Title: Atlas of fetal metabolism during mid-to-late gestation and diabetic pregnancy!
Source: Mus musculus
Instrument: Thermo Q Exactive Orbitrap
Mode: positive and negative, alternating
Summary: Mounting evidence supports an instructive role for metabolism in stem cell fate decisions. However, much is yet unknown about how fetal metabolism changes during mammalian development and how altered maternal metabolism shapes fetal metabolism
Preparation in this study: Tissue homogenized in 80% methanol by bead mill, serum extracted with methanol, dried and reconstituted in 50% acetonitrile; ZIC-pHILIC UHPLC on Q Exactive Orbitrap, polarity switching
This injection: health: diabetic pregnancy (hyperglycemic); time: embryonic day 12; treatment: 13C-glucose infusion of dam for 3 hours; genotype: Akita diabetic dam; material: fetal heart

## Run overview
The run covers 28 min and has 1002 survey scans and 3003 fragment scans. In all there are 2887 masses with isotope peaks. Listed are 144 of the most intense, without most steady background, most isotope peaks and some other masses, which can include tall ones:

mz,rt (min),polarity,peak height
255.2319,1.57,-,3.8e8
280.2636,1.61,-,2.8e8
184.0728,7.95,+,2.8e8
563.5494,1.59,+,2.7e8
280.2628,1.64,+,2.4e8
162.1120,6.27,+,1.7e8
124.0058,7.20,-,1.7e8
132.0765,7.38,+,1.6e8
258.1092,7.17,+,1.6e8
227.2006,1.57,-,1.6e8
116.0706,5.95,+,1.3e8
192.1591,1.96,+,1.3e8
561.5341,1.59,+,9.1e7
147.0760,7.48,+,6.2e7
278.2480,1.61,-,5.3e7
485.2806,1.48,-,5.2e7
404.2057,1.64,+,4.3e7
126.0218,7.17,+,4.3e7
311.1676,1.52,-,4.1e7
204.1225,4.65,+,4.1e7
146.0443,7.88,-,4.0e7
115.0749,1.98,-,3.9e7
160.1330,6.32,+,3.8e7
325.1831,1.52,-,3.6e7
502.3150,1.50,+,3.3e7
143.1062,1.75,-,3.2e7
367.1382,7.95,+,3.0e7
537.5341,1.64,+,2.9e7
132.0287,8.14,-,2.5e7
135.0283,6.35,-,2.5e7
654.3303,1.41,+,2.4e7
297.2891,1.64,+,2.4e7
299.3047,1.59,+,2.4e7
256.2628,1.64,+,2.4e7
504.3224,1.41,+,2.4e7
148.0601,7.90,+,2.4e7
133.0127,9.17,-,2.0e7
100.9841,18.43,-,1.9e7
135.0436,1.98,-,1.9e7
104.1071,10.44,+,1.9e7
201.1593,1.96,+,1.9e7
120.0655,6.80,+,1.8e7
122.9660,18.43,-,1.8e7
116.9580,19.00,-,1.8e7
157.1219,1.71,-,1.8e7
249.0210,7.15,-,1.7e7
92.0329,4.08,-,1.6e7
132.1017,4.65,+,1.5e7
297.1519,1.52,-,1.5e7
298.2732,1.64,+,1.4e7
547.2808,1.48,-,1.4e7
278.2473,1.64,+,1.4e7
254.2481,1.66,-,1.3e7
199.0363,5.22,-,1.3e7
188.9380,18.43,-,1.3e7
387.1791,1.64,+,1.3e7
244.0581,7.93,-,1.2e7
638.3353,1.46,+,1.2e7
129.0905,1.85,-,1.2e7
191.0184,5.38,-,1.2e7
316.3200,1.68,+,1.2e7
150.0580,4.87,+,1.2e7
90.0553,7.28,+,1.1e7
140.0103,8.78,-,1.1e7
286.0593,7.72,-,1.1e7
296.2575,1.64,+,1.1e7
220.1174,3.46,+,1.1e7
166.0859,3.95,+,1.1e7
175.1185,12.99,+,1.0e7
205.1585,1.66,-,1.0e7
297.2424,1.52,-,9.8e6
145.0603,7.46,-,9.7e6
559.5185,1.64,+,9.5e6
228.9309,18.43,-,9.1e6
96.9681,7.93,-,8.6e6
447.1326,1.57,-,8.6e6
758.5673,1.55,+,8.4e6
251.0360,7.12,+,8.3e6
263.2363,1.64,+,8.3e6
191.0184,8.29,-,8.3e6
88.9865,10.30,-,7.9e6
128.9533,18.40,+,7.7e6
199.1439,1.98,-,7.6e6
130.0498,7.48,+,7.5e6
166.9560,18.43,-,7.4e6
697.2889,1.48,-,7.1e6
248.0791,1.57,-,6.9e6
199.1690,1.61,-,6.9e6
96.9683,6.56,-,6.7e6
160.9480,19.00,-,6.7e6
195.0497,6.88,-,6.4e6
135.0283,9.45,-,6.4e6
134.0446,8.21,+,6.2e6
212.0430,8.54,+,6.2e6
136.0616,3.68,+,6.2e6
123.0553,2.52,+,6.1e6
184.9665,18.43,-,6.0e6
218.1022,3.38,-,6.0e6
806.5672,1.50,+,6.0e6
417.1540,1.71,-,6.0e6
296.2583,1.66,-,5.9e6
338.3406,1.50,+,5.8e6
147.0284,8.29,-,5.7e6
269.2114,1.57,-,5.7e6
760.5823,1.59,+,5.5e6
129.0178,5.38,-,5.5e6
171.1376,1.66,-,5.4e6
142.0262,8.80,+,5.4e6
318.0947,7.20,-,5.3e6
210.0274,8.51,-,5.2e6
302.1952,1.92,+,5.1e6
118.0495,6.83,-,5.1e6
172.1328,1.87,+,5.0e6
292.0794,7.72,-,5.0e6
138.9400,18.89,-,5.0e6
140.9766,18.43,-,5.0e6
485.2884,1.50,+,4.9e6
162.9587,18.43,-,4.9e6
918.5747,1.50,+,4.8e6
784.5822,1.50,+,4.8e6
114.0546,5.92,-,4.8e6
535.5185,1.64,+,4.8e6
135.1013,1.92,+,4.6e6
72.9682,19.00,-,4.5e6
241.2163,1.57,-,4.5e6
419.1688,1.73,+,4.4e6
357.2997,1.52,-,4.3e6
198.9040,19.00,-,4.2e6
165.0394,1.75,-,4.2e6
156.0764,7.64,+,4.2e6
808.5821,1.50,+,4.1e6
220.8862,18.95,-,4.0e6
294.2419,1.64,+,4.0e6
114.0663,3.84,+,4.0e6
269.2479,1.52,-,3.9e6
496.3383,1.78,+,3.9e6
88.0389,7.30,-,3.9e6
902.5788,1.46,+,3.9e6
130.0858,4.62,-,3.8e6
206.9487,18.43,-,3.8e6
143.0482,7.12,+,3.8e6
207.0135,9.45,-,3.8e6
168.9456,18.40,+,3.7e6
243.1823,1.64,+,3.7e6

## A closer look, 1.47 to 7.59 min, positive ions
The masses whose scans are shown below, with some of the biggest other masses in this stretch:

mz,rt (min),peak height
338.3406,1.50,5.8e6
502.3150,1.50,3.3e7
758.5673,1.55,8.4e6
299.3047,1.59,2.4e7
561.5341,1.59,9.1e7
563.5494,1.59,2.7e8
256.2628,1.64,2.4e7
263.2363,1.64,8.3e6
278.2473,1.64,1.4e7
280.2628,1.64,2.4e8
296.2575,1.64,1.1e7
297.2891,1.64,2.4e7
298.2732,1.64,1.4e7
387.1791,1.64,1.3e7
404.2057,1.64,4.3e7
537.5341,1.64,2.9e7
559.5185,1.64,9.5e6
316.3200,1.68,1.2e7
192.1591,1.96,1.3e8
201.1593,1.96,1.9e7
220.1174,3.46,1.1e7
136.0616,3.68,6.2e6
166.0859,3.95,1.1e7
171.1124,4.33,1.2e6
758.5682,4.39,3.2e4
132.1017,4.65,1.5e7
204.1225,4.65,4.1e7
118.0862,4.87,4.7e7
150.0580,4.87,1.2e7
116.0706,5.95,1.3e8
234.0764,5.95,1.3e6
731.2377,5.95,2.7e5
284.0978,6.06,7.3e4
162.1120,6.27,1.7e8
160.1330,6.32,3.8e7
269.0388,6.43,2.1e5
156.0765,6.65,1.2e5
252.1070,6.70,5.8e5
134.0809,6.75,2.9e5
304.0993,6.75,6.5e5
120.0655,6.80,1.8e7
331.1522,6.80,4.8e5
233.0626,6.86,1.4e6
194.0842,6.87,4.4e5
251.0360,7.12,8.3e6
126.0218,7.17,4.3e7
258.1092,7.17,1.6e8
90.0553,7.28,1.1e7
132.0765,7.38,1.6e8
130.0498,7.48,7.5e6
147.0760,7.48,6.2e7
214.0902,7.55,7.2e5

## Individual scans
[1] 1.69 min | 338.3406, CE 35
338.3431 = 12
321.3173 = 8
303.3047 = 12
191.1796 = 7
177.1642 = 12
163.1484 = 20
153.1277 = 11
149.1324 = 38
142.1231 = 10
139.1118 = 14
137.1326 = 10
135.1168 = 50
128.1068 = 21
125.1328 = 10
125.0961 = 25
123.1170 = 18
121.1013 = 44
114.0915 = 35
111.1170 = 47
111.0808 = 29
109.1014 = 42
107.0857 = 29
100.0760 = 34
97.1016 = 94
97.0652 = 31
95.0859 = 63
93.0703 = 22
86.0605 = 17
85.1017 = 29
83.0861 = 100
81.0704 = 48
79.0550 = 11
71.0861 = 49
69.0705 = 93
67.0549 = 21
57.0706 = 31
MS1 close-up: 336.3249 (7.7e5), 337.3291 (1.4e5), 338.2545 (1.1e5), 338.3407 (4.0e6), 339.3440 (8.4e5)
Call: C22H44NO+; most likely C22H43NO as [M+H]+. No structure assigned. Estimated probability 0.95. Likely class: Fatty Acyls.
Fragment ions:
57.0706 C4H9+
67.0549 C5H7+
69.0705 C5H9+
71.0861 C5H11+
79.0550 C6H7+
81.0704 C6H9+
83.0861 C6H11+
85.1017 C6H13+
86.0605 C4H8NO+
93.0703 C7H9+
95.0859 C7H11+
97.0652 C6H9O+
97.1016 C7H13+
100.0760 C5H10NO+
107.0857 C8H11+
109.1014 C8H13+
111.0808 C7H11O+
111.1170 C8H15+
114.0915 C6H12NO+
121.1013 C9H13+
123.1170 C9H15+
125.0961 C8H13O+
125.1328 C9H17+
128.1068 C7H14NO+
135.1168 C10H15+
137.1326 C10H17+
139.1118 C9H15O+
142.1231 C8H16NO+
149.1324 C11H17+
153.1277 C10H17O+
163.1484 C12H19+
177.1642 C13H21+
303.3047 C22H39+ (loss of H2O + NH3)
321.3173 C22H41O+ (loss of NH3)
338.3431 precursor

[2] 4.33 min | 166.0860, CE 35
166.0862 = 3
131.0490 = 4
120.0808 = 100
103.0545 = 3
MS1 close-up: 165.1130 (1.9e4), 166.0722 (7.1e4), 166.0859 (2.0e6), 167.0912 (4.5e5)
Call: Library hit: Phenylalanine; C9H11NO2; [M+H]+; NC(Cc1ccccc1)C(=O)O. Belongs to Organic acids and derivatives / Carboxylic acids and derivatives.
Fragment ions:
103.0545 C8H7+ (loss of CH5NO2)
120.0808 C8H10N+ (loss of CH2O2)
131.0490 C9H7O+ (loss of H2O + NH3)
166.0862 precursor

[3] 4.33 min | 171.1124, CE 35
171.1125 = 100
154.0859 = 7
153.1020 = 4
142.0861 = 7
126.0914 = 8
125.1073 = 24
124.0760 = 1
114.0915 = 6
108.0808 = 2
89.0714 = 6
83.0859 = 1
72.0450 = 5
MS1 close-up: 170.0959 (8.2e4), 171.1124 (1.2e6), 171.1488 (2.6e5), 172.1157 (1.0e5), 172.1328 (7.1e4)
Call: Ion formula C8H15N2O2+; adduct and structure open. Estimated probability 0.99.
Fragment ions:
72.0450 C3H6NO+ (loss of C5H9NO)
83.0859 C6H11+ (loss of C2H4N2O2)
89.0714 C3H9N2O+ (loss of C5H6O)
108.0808 C7H10N+ (loss of CH5NO2)
114.0915 C6H12NO+ (loss of C2H3NO)
125.1073 C7H13N2+ (loss of CH2O2)
126.0914 C7H12NO+ (loss of CH3NO)
142.0861 C7H12NO2+ (loss of CH3N)
153.1020 C8H13N2O+ (loss of H2O)
154.0859 C8H12NO2+ (loss of NH3)
171.1125 precursor
Chance of each structure for C8H14N2O2 [M+H]+:
1,5-diazecane-2,6-dione, O=C1CCCCNC(=O)CCN1 (0.10)
not listed (0.90)

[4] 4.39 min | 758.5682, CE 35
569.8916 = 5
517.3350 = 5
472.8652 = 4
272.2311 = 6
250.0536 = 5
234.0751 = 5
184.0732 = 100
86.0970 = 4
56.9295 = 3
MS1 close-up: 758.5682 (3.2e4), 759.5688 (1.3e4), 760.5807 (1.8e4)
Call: Fragments are those of a phosphatidylcholine. Mass fits PC 34:2, C42H80NO8P, as [M+H]+.
Fragment ions:
86.0970 C5H12N+
184.0732 C5H15NO4P+
234.0751 C5H17NO7P+

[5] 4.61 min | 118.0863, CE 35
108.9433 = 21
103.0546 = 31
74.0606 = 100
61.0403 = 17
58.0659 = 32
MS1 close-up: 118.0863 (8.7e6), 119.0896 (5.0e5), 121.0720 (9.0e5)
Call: Ion formula C5H12NO2+; adduct and structure open. Estimated probability 0.96.
Fragment ions:
58.0659 C3H8N+ (loss of C2H4O2)
74.0606 C3H8NO+ (loss of C2H4O)

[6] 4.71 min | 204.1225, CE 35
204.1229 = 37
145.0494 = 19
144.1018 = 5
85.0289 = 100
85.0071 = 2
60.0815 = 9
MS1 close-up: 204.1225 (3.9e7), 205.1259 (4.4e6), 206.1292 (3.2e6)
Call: Ion formula C9H18NO4+; adduct and structure open. Estimated probability 1.00. Likely class: Carboxylic acids and derivatives.
Fragment ions:
60.0815 C3H10N+
85.0289 C4H5O2+
144.1018 C7H14NO2+ (loss of C2H4O2)
145.0494 C6H9O4+ (loss of C3H9N)
204.1229 precursor

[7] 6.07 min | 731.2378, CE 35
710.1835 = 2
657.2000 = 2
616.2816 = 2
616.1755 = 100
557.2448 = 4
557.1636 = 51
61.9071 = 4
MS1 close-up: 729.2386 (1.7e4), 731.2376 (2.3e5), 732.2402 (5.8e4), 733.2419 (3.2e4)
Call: Candidate ion formulas, none certain: C36H45O12P2+ 0.27.

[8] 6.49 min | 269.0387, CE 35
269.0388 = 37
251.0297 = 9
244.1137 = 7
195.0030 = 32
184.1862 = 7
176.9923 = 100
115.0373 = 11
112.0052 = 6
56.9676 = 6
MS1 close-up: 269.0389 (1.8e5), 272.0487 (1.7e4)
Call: Tentatively glycero-3-phospho-(1'-glycerol), O=P(O)(OCC(O)CO)OCC(O)CO (C6H15O8P, [M+Na]+). Estimated probability 0.50.
Fragment ions:
115.0373 C3H8NaO3+
176.9923 C3H7NaO5P+ (loss of C3H8O3)
195.0030 C3H9NaO6P+ (loss of C3H6O2)
251.0297 C6H13NaO7P+ (loss of H2O)
269.0388 precursor
Chance of each structure for C6H15O8P [M+Na]+:
glycero-3-phospho-(1'-glycerol), O=P(O)(OCC(O)CO)OCC(O)CO (0.50)
bis(1,3-dihydroxypropan-2-yl) hydrogen phosphate, O=P(O)(OC(CO)CO)OC(CO)CO (0.07)
O=P(O)(OCC(O)CO)OC(CO)CO (0.04)
not listed (0.39)

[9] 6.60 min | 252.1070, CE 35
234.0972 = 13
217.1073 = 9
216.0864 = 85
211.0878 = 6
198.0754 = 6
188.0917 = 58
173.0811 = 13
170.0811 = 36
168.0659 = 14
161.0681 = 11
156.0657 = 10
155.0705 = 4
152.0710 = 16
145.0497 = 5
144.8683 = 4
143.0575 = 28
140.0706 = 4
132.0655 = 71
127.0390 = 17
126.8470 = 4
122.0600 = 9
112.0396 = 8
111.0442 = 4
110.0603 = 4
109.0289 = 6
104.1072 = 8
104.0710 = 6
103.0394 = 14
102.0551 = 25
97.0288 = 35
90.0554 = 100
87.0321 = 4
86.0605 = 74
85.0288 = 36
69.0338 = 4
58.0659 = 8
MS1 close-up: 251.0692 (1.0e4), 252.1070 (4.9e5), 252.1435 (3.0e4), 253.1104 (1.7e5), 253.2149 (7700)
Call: Mass differences fit H2O to 234.0972, 2 H2O to 216.0864, CH2O2 + H2O to 188.0917, C6H10O5 to 90.0554. Fragments with one fitting formula: 152.0710 C8H10NO2+, 132.0655 C5H10NO3+, 112.0396 C5H6NO2+, 109.0289 C6H5O2+, 104.1072 C5H14NO+, 104.0710 C4H10NO2+, 103.0394 C4H7O3+, 102.0551 C4H8NO2+, 97.0288 C5H5O2+, 90.0554 C3H8NO2+, 86.0605 C4H8NO+, 85.0288 C4H5O2+, 58.0659 C3H8N+.

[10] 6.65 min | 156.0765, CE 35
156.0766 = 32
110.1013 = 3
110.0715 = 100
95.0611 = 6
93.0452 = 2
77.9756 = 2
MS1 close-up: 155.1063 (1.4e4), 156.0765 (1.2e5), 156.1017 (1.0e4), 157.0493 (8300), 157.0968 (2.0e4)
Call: [M+H]+ of C6H9N3O2, probably histidine, NC(Cc1c[nH]cn1)C(=O)O. Estimated probability 0.90. Likely class: Carboxylic acids and derivatives.
Fragment ions:
95.0611 C5H7N2+ (loss of CH3NO2)
110.0715 C5H8N3+ histidine immonium
156.0766 precursor
Chance of each structure for C6H9N3O2 [M+H]+:
histidine, NC(Cc1c[nH]cn1)C(=O)O (0.90)
not listed (0.10)

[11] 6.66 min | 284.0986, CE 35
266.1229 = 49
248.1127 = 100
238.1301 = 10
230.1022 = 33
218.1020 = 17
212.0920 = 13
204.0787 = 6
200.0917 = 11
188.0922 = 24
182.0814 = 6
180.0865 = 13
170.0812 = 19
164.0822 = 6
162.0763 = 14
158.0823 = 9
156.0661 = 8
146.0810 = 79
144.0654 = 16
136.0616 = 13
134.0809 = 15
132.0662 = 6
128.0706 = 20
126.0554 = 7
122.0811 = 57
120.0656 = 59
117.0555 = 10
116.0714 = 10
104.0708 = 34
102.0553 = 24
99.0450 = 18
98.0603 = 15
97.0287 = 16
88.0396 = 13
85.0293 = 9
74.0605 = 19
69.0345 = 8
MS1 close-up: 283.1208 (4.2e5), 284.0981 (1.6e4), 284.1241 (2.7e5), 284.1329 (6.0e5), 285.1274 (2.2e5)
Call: Fragments with one fitting formula: 146.0810 C6H12NO3+, 144.0654 C6H10NO3+, 134.0809 C5H12NO3+, 132.0662 C5H10NO3+, 122.0811 C4H12NO3+, 120.0656 C4H10NO3+, 117.0555 C5H9O3+, 116.0714 C5H10NO2+, 104.0708 C4H10NO2+, 102.0553 C4H8NO2+, 88.0396 C3H6NO2+, 85.0293 C4H5O2+, 74.0605 C3H8NO+. The spectrum may be mixed.

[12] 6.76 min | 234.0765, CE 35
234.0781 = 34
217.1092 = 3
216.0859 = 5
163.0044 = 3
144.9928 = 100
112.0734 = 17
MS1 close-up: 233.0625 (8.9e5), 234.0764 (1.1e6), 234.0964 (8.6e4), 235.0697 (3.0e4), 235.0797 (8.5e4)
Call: Tentatively C[N+](C)(CCO)CCCS(=O)(=O)[O-] (C7H17NO4S, [M+Na]+). Estimated probability 0.54. Likely class: Organic sulfonic acids and derivatives.
Fragment ions:
112.0734 C4H11NNaO+
144.9928 C3H6NaO3S+ (loss of C4H11NO)
234.0781 precursor
Chance of each structure for C7H17NO4S [M+Na]+:
C[N+](C)(CCO)CCCS(=O)(=O)[O-] (0.54)
not listed (0.46)

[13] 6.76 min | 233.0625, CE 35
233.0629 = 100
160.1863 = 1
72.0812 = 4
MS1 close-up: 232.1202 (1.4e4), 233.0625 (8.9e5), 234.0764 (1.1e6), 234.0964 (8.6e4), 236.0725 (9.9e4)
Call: Ion formula C7H14NaO7+; adduct and structure open. This ion alone may not settle the call.

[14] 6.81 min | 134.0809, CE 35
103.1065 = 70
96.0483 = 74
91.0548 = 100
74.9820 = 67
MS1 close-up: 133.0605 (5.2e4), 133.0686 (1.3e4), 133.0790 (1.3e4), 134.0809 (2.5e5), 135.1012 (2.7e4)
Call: Ion formula C5H12NO3+; adduct and structure open. Much of the strong signal is not assigned to this ion.

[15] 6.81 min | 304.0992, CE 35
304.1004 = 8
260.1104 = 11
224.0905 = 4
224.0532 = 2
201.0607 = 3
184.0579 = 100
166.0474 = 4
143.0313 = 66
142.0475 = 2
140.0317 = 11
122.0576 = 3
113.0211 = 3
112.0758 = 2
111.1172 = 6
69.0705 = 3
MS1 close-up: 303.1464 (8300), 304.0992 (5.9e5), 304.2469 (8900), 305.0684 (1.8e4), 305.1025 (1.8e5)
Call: Mass differences fit CO2 to 260.1104.

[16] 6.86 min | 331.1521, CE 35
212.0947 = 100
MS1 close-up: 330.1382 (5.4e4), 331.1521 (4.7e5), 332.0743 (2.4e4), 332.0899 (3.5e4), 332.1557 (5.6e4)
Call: Candidate ion formulas, none certain: C13H24N4O4P+ 0.24.

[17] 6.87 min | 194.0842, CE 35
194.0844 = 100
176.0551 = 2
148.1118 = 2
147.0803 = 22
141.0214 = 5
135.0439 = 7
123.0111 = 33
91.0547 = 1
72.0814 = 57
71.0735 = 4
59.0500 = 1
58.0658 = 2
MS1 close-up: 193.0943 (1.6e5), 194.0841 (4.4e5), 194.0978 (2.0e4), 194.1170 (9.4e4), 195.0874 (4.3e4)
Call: Ion formula probably C7H16NO3S+. Estimated probability 0.77.
Fragment ions:
72.0814 C4H10N+
123.0111 C3H7O3S+ (loss of C4H9N)
194.0844 precursor

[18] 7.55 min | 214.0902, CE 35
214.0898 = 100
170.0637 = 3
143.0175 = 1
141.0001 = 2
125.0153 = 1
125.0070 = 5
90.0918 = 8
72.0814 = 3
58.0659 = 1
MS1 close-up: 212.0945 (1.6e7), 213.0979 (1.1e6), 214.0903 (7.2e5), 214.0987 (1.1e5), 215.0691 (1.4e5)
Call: Ion formula probably C7H18NO4S+. What was isolated is the M+2 isotope of that ion. Estimated probability 0.76.

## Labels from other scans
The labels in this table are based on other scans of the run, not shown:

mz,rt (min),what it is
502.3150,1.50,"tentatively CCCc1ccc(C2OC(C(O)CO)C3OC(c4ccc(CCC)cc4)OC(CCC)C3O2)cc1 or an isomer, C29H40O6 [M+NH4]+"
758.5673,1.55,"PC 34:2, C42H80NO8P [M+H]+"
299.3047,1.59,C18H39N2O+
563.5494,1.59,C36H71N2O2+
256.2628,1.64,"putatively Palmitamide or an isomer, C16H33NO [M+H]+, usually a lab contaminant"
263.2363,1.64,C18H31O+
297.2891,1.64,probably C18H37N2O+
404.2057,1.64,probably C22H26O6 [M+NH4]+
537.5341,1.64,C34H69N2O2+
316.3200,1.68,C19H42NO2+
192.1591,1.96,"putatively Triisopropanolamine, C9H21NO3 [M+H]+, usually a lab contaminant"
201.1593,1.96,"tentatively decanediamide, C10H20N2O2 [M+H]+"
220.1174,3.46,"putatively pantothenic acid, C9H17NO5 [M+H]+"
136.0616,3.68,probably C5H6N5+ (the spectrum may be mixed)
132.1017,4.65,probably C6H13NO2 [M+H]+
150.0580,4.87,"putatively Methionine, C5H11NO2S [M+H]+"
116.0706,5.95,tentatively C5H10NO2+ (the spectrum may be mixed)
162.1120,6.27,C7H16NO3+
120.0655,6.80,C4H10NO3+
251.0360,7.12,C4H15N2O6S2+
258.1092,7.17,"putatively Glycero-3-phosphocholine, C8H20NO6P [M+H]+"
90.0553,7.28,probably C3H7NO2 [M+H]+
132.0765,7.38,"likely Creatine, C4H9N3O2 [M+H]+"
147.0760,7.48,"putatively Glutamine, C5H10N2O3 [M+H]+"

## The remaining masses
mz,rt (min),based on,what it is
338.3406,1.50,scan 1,probably C22H43NO [M+H]+
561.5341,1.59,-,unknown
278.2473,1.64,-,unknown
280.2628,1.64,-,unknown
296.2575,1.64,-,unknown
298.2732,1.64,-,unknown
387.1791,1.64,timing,probably [M+H]+ of the molecule that gives 404.2057 (C22H26O6)
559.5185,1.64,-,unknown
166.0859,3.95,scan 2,"putatively Phenylalanine, C9H11NO2 [M+H]+"
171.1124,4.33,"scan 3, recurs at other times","C8H15N2O2+ (perhaps background, or a peak's tail)"
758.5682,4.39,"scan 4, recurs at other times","PC 34:2, C42H80NO8P [M+H]+ (perhaps background, or a peak's tail)"
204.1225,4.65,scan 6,C9H18NO4+
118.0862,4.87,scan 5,C5H12NO2+
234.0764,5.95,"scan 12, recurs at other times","tentatively C[N+](C)(CCO)CCCS(=O)(=O)[O-], C7H17NO4S [M+Na]+, usually a lab contaminant (perhaps background, or a peak's tail)"
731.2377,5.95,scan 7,unknown
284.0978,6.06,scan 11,unknown
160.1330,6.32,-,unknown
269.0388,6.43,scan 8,"tentatively glycero-3-phospho-(1'-glycerol), C6H15O8P [M+Na]+"
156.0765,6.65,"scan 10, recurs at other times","likely histidine, C6H9N3O2 [M+H]+ (perhaps background, or a peak's tail)"
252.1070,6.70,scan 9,unknown
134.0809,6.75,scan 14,probably C5H12NO3+ (the spectrum may be mixed)
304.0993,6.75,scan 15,unknown
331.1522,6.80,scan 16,unknown
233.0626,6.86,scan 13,probably C7H14NaO7+
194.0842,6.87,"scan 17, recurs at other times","tentatively C7H16NO3S+ (perhaps background, or a peak's tail)"
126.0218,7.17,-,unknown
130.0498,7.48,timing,probably [M+H-NH3]+ of the molecule that gives 147.0760 (putatively Glutamine)
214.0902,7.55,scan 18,perhaps an isotope peak of C7H18NO4S+

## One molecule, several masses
- At 1.64 min, 2 masses probably come from one molecule, C22H26O6: 404.2057 [M+NH4]+ and 387.1791 [M+H]+.
- At 7.48 min, 2 masses probably come from one molecule, putatively Glutamine (C5H10N2O3): 147.0760 [M+H]+ and 130.0498 [M+H-NH3]+.